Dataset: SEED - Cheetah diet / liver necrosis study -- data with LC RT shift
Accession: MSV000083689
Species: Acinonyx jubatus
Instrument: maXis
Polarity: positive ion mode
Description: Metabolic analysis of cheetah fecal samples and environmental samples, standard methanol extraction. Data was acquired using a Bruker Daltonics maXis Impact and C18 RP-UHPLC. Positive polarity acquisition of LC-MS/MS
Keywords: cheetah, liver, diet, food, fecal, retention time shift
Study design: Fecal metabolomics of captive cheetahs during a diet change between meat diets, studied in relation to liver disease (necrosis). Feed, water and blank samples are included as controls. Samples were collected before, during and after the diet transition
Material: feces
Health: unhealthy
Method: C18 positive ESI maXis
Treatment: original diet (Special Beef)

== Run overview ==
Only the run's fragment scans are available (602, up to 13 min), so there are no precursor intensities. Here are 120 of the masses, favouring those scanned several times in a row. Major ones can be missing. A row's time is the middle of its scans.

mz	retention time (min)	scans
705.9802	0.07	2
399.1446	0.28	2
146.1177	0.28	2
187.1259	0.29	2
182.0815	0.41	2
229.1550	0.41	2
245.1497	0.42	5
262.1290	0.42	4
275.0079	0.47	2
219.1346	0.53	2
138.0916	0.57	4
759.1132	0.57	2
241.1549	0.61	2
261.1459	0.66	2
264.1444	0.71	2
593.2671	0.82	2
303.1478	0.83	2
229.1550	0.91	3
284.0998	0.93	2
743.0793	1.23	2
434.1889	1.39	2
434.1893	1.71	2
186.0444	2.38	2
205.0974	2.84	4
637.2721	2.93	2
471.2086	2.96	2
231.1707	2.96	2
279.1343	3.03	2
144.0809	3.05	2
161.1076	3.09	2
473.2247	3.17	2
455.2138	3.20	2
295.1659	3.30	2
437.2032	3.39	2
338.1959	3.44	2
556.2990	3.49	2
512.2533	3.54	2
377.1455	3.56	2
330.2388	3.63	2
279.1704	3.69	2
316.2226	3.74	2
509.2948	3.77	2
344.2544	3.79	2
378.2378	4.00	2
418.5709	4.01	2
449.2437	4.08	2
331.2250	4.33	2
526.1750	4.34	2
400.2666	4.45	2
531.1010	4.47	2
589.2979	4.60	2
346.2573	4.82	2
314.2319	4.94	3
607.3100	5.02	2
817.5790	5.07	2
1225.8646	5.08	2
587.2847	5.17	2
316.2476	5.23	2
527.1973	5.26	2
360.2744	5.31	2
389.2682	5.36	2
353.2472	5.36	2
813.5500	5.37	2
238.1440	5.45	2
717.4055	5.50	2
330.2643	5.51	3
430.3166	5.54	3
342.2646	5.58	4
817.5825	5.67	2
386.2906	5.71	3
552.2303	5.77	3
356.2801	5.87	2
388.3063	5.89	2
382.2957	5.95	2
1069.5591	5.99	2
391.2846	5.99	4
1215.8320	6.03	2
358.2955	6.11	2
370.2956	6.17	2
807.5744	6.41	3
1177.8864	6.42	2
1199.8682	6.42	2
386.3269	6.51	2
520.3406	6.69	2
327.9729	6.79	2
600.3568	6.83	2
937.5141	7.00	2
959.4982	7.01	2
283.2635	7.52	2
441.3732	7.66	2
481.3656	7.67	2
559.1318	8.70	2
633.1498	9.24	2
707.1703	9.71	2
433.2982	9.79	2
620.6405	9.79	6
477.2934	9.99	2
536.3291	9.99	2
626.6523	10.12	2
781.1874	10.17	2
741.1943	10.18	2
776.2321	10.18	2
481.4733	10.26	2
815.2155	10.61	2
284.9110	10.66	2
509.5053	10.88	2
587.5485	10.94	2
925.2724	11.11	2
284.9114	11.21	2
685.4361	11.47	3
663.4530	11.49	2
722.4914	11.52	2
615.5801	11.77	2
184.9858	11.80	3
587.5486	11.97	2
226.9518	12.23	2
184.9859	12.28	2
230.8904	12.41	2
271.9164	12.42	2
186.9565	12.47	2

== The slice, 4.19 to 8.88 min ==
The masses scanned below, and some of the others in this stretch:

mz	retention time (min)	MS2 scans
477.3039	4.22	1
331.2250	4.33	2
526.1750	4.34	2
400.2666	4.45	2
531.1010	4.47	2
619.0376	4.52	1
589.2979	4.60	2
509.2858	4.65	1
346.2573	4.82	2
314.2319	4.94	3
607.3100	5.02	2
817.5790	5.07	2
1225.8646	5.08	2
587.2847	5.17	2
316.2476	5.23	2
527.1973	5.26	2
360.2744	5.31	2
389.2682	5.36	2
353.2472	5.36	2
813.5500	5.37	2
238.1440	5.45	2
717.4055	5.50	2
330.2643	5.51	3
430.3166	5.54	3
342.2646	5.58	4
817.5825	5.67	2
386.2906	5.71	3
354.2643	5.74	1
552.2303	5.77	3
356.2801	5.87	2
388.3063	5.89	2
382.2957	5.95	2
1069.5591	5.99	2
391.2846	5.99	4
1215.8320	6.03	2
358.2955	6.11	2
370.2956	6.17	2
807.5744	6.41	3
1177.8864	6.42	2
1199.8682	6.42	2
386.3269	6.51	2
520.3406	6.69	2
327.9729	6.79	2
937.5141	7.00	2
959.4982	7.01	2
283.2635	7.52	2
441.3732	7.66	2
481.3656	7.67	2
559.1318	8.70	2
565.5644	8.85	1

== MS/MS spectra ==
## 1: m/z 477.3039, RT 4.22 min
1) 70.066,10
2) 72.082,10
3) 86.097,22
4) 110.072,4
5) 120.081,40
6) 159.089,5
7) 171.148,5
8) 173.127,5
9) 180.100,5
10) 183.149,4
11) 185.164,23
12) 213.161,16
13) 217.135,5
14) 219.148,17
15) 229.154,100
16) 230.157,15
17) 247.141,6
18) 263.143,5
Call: Fragments with one fitting formula: 120.081 C8H10N+, 86.097 C5H12N+, 72.082 C4H10N+. Often a marker: 120.081 (phenylalanine immonium), 86.097 (leucine or isoleucine immonium); isomers are possible. No confident formula. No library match.

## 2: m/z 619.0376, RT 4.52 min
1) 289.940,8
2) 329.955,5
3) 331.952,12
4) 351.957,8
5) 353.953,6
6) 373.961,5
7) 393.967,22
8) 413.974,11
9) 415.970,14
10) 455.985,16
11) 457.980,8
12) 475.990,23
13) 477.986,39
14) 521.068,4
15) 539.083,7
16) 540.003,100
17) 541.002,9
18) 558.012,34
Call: Reads as inorganic or metal-containing ion.

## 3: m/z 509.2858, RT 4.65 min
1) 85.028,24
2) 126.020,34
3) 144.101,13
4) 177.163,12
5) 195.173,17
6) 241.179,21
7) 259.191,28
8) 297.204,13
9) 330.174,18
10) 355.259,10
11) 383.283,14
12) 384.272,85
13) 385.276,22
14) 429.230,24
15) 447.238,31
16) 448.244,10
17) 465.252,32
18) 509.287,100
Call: C23H45N2O8S+; most likely C23H44N2O8S as [M+H]+. No structure assigned.

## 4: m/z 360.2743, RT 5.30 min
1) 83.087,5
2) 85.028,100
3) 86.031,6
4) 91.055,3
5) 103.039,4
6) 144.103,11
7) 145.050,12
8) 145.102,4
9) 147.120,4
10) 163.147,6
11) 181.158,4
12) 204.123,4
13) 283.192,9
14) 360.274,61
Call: CAR 12:0;O, C19H37NO5, [M+H]+; acylcarnitine by its class-specific fragments. The places of the oxygens and of any double bond are not determined.

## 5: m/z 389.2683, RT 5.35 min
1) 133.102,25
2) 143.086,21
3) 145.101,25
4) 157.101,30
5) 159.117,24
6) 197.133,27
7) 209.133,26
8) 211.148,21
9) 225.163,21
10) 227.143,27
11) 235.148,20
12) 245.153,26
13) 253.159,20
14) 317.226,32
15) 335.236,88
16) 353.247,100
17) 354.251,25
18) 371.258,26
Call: Composition C24H37O4+; not identified further. Class: Steroids and steroid derivatives.

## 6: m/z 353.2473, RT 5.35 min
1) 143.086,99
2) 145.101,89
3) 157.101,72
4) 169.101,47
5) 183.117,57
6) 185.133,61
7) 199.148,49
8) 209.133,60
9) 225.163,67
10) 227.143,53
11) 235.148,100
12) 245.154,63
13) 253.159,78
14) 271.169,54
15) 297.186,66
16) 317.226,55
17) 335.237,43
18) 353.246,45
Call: Composition C24H33O2+; not identified further. Class: Steroids and steroid derivatives.

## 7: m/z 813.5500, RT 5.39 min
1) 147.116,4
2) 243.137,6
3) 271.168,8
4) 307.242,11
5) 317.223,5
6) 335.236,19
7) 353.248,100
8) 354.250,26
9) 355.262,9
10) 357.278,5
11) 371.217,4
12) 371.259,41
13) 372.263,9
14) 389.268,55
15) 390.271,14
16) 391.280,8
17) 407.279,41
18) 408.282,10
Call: Composition C48H77O10+; not identified further. Class: Steroids and steroid derivatives.

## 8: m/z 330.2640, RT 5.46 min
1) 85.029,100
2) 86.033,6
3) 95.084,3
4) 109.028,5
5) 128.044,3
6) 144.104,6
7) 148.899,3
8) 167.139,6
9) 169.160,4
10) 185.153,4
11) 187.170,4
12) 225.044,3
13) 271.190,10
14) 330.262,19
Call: acylcarnitine; CAR 11:0; C18H35NO4; [M+H]+. The spectrum gives chain length, not branching or attachment site.

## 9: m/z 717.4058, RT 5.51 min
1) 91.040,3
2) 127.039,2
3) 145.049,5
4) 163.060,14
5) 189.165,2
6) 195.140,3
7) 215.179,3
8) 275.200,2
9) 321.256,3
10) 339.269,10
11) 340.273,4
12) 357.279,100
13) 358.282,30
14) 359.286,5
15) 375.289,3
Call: Composition C36H61O14+; not identified further. Class: Steroids and steroid derivatives.

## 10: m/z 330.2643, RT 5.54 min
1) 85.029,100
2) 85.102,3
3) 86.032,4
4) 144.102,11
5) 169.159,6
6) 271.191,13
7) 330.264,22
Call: Fragments are those of a acylcarnitine. Mass fits CAR 11:0, C18H35NO4, as [M+H]+.

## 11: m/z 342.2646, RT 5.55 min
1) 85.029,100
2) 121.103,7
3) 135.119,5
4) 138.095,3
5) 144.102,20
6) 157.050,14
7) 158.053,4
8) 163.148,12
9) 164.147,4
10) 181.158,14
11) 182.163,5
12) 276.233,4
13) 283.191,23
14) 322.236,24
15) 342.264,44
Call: Lipid: CAR 12:1 (C19H35NO4, [M+H]+).

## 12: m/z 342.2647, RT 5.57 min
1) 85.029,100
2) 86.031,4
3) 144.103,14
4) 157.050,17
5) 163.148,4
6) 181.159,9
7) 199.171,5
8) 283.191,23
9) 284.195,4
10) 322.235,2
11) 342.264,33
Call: CAR 12:1, C19H35NO4, [M+H]+; acylcarnitine by its class-specific fragments.

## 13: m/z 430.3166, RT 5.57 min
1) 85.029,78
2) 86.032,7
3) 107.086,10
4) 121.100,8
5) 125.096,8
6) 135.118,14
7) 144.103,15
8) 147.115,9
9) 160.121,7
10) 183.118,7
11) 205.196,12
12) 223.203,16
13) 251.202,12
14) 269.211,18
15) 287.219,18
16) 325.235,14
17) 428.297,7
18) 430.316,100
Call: acylcarnitine; CAR 16:1;O2; C23H43NO6; [M+H]+.

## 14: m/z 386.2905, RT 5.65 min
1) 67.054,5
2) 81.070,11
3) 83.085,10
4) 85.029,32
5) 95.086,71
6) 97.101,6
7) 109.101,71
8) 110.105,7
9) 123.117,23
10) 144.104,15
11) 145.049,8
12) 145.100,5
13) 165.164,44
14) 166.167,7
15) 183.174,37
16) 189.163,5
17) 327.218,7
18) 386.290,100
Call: [M+H]+ of CAR 14:1;O, C21H39NO5 (rule-based lipid annotation). Only the carbons, unsaturation and extra oxygens of the chain are known.

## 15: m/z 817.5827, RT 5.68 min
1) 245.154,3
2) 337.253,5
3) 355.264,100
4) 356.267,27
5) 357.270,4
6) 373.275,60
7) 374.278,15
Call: Composition C48H81O10+; not identified further. Class: Steroids and steroid derivatives.

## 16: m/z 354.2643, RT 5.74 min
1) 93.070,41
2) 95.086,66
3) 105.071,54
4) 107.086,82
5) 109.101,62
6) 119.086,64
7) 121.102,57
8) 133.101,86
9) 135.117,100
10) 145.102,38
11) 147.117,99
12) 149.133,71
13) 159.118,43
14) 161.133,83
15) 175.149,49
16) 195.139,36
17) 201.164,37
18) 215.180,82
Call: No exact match. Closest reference: Deoxycholic acid, CC(CCC(=O)O)C1CCC2C3CCC4CC(O)CCC4(C)C3CC(O)C12C ([M+NH4]+ 410.3265), shifted by -56.0626 (-C4H8). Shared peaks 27, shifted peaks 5. Ion C20H36NO4+, neutral C20H32O4. The link is tentative.

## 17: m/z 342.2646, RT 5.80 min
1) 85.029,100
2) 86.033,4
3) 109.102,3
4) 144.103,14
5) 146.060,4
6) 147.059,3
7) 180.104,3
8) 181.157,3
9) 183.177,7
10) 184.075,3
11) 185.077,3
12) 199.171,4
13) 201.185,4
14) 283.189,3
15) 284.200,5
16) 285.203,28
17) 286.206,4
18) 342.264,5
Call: Lipid: CAR 12:1 (C19H35NO4, [M+H]+).

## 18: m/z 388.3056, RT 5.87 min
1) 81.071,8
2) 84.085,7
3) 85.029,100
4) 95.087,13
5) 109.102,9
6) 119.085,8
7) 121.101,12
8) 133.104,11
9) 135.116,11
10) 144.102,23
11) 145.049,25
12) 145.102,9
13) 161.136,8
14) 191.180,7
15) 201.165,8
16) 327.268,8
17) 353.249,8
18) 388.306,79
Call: CAR 14:0;O, C21H41NO5, [M+H]+; acylcarnitine by its class-specific fragments.

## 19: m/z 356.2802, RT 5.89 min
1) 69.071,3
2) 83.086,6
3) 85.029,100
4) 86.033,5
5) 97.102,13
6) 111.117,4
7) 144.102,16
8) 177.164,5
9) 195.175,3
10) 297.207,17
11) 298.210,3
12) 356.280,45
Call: Fragments are those of a acylcarnitine. Mass fits CAR 13:1, C20H37NO4, as [M+H]+. Double-bond position and branching are not determined.

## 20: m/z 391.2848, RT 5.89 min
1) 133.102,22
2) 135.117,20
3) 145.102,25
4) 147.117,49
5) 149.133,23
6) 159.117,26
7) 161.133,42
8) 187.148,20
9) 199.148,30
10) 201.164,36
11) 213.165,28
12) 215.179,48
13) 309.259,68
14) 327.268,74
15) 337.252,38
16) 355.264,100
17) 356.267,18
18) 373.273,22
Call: Putatively 12-Ketolithocholic acid (C24H38O4, [M+H]+): C12CCC3C(CC(=O)C4(C)C(C(C)CCC(=O)O)CCC34)C1(C)CCC(O)C2. Class: Lipids and lipid-like molecules > Steroids and steroid derivatives.

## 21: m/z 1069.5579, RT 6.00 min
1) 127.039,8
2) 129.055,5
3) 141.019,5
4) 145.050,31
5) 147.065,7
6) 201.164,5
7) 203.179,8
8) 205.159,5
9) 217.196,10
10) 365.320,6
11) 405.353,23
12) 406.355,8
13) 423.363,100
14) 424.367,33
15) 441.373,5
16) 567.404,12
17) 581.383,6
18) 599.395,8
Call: [M+H]+ of C54H84O21; probably Soyasaponin bg, CC1=C(O)C(=O)CC(OC2CC(C)(C)CC3C4=CCC5C6(C)CCC(OC7OC(C(=O)O)C(O)C(O)C7OC7OC(CO)C(O)C(O)C7OC7OC(C)C(O)C(O)C7O)C(C)(CO)C6CCC5(C)C4(C)CCC23C)O1 or a near isomer.

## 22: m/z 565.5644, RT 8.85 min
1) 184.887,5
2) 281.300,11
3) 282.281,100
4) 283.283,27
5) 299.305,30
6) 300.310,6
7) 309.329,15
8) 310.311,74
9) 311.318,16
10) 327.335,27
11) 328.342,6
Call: Ion formula probably C36H73N2O2+. This spectrum alone may not be enough to confirm it.

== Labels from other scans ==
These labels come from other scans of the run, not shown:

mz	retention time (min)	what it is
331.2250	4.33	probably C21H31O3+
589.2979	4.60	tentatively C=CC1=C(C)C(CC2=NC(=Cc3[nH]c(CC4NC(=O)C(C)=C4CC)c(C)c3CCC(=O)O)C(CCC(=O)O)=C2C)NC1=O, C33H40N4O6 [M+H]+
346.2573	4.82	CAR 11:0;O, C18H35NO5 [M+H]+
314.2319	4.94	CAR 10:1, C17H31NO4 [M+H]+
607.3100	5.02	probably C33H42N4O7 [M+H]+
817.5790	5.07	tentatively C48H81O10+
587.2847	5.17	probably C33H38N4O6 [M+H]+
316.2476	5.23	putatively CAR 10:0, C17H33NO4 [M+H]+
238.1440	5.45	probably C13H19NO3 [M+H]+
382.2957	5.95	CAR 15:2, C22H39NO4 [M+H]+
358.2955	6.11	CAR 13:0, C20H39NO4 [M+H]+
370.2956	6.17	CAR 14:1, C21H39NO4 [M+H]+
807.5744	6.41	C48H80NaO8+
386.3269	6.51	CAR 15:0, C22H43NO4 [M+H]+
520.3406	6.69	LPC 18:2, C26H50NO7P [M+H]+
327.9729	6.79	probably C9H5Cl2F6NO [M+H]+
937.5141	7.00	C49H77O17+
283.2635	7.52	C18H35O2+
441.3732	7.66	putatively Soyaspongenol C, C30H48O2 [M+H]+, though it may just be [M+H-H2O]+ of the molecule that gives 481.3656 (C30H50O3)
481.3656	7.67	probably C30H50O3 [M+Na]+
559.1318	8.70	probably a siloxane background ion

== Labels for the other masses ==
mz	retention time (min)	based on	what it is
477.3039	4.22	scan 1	no label
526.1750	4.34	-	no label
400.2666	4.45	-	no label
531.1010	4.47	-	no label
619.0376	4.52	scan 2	probably an inorganic or metal-containing ion
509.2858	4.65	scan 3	probably C23H44N2O8S [M+H]+
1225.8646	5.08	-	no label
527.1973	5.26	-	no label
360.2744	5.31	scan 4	CAR 12:0;O, C19H37NO5 [M+H]+
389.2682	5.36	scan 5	C24H37O4+
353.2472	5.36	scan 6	C24H33O2+
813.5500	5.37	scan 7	C48H77O10+
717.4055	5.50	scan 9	C36H61O14+
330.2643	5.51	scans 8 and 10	CAR 11:0, C18H35NO4 [M+H]+
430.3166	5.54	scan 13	CAR 16:1;O2, C23H43NO6 [M+H]+
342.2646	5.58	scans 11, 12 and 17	CAR 12:1, C19H35NO4 [M+H]+
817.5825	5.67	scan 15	C48H81O10+
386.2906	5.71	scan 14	CAR 14:1;O, C21H39NO5 [M+H]+
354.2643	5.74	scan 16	probably C20H32O4 [M+NH4]+
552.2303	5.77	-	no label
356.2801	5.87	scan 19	CAR 13:1, C20H37NO4 [M+H]+
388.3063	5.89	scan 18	CAR 14:0;O, C21H41NO5 [M+H]+
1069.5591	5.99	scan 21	likely Soyasaponin bg or an isomer, C54H84O21 [M+H]+
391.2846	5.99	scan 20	putatively 12-Ketolithocholic acid, C24H38O4 [M+H]+
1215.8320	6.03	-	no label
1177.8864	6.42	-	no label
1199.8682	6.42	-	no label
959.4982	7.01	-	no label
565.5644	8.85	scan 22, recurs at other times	tentatively C36H73N2O2+ (perhaps background, or a peak's tail)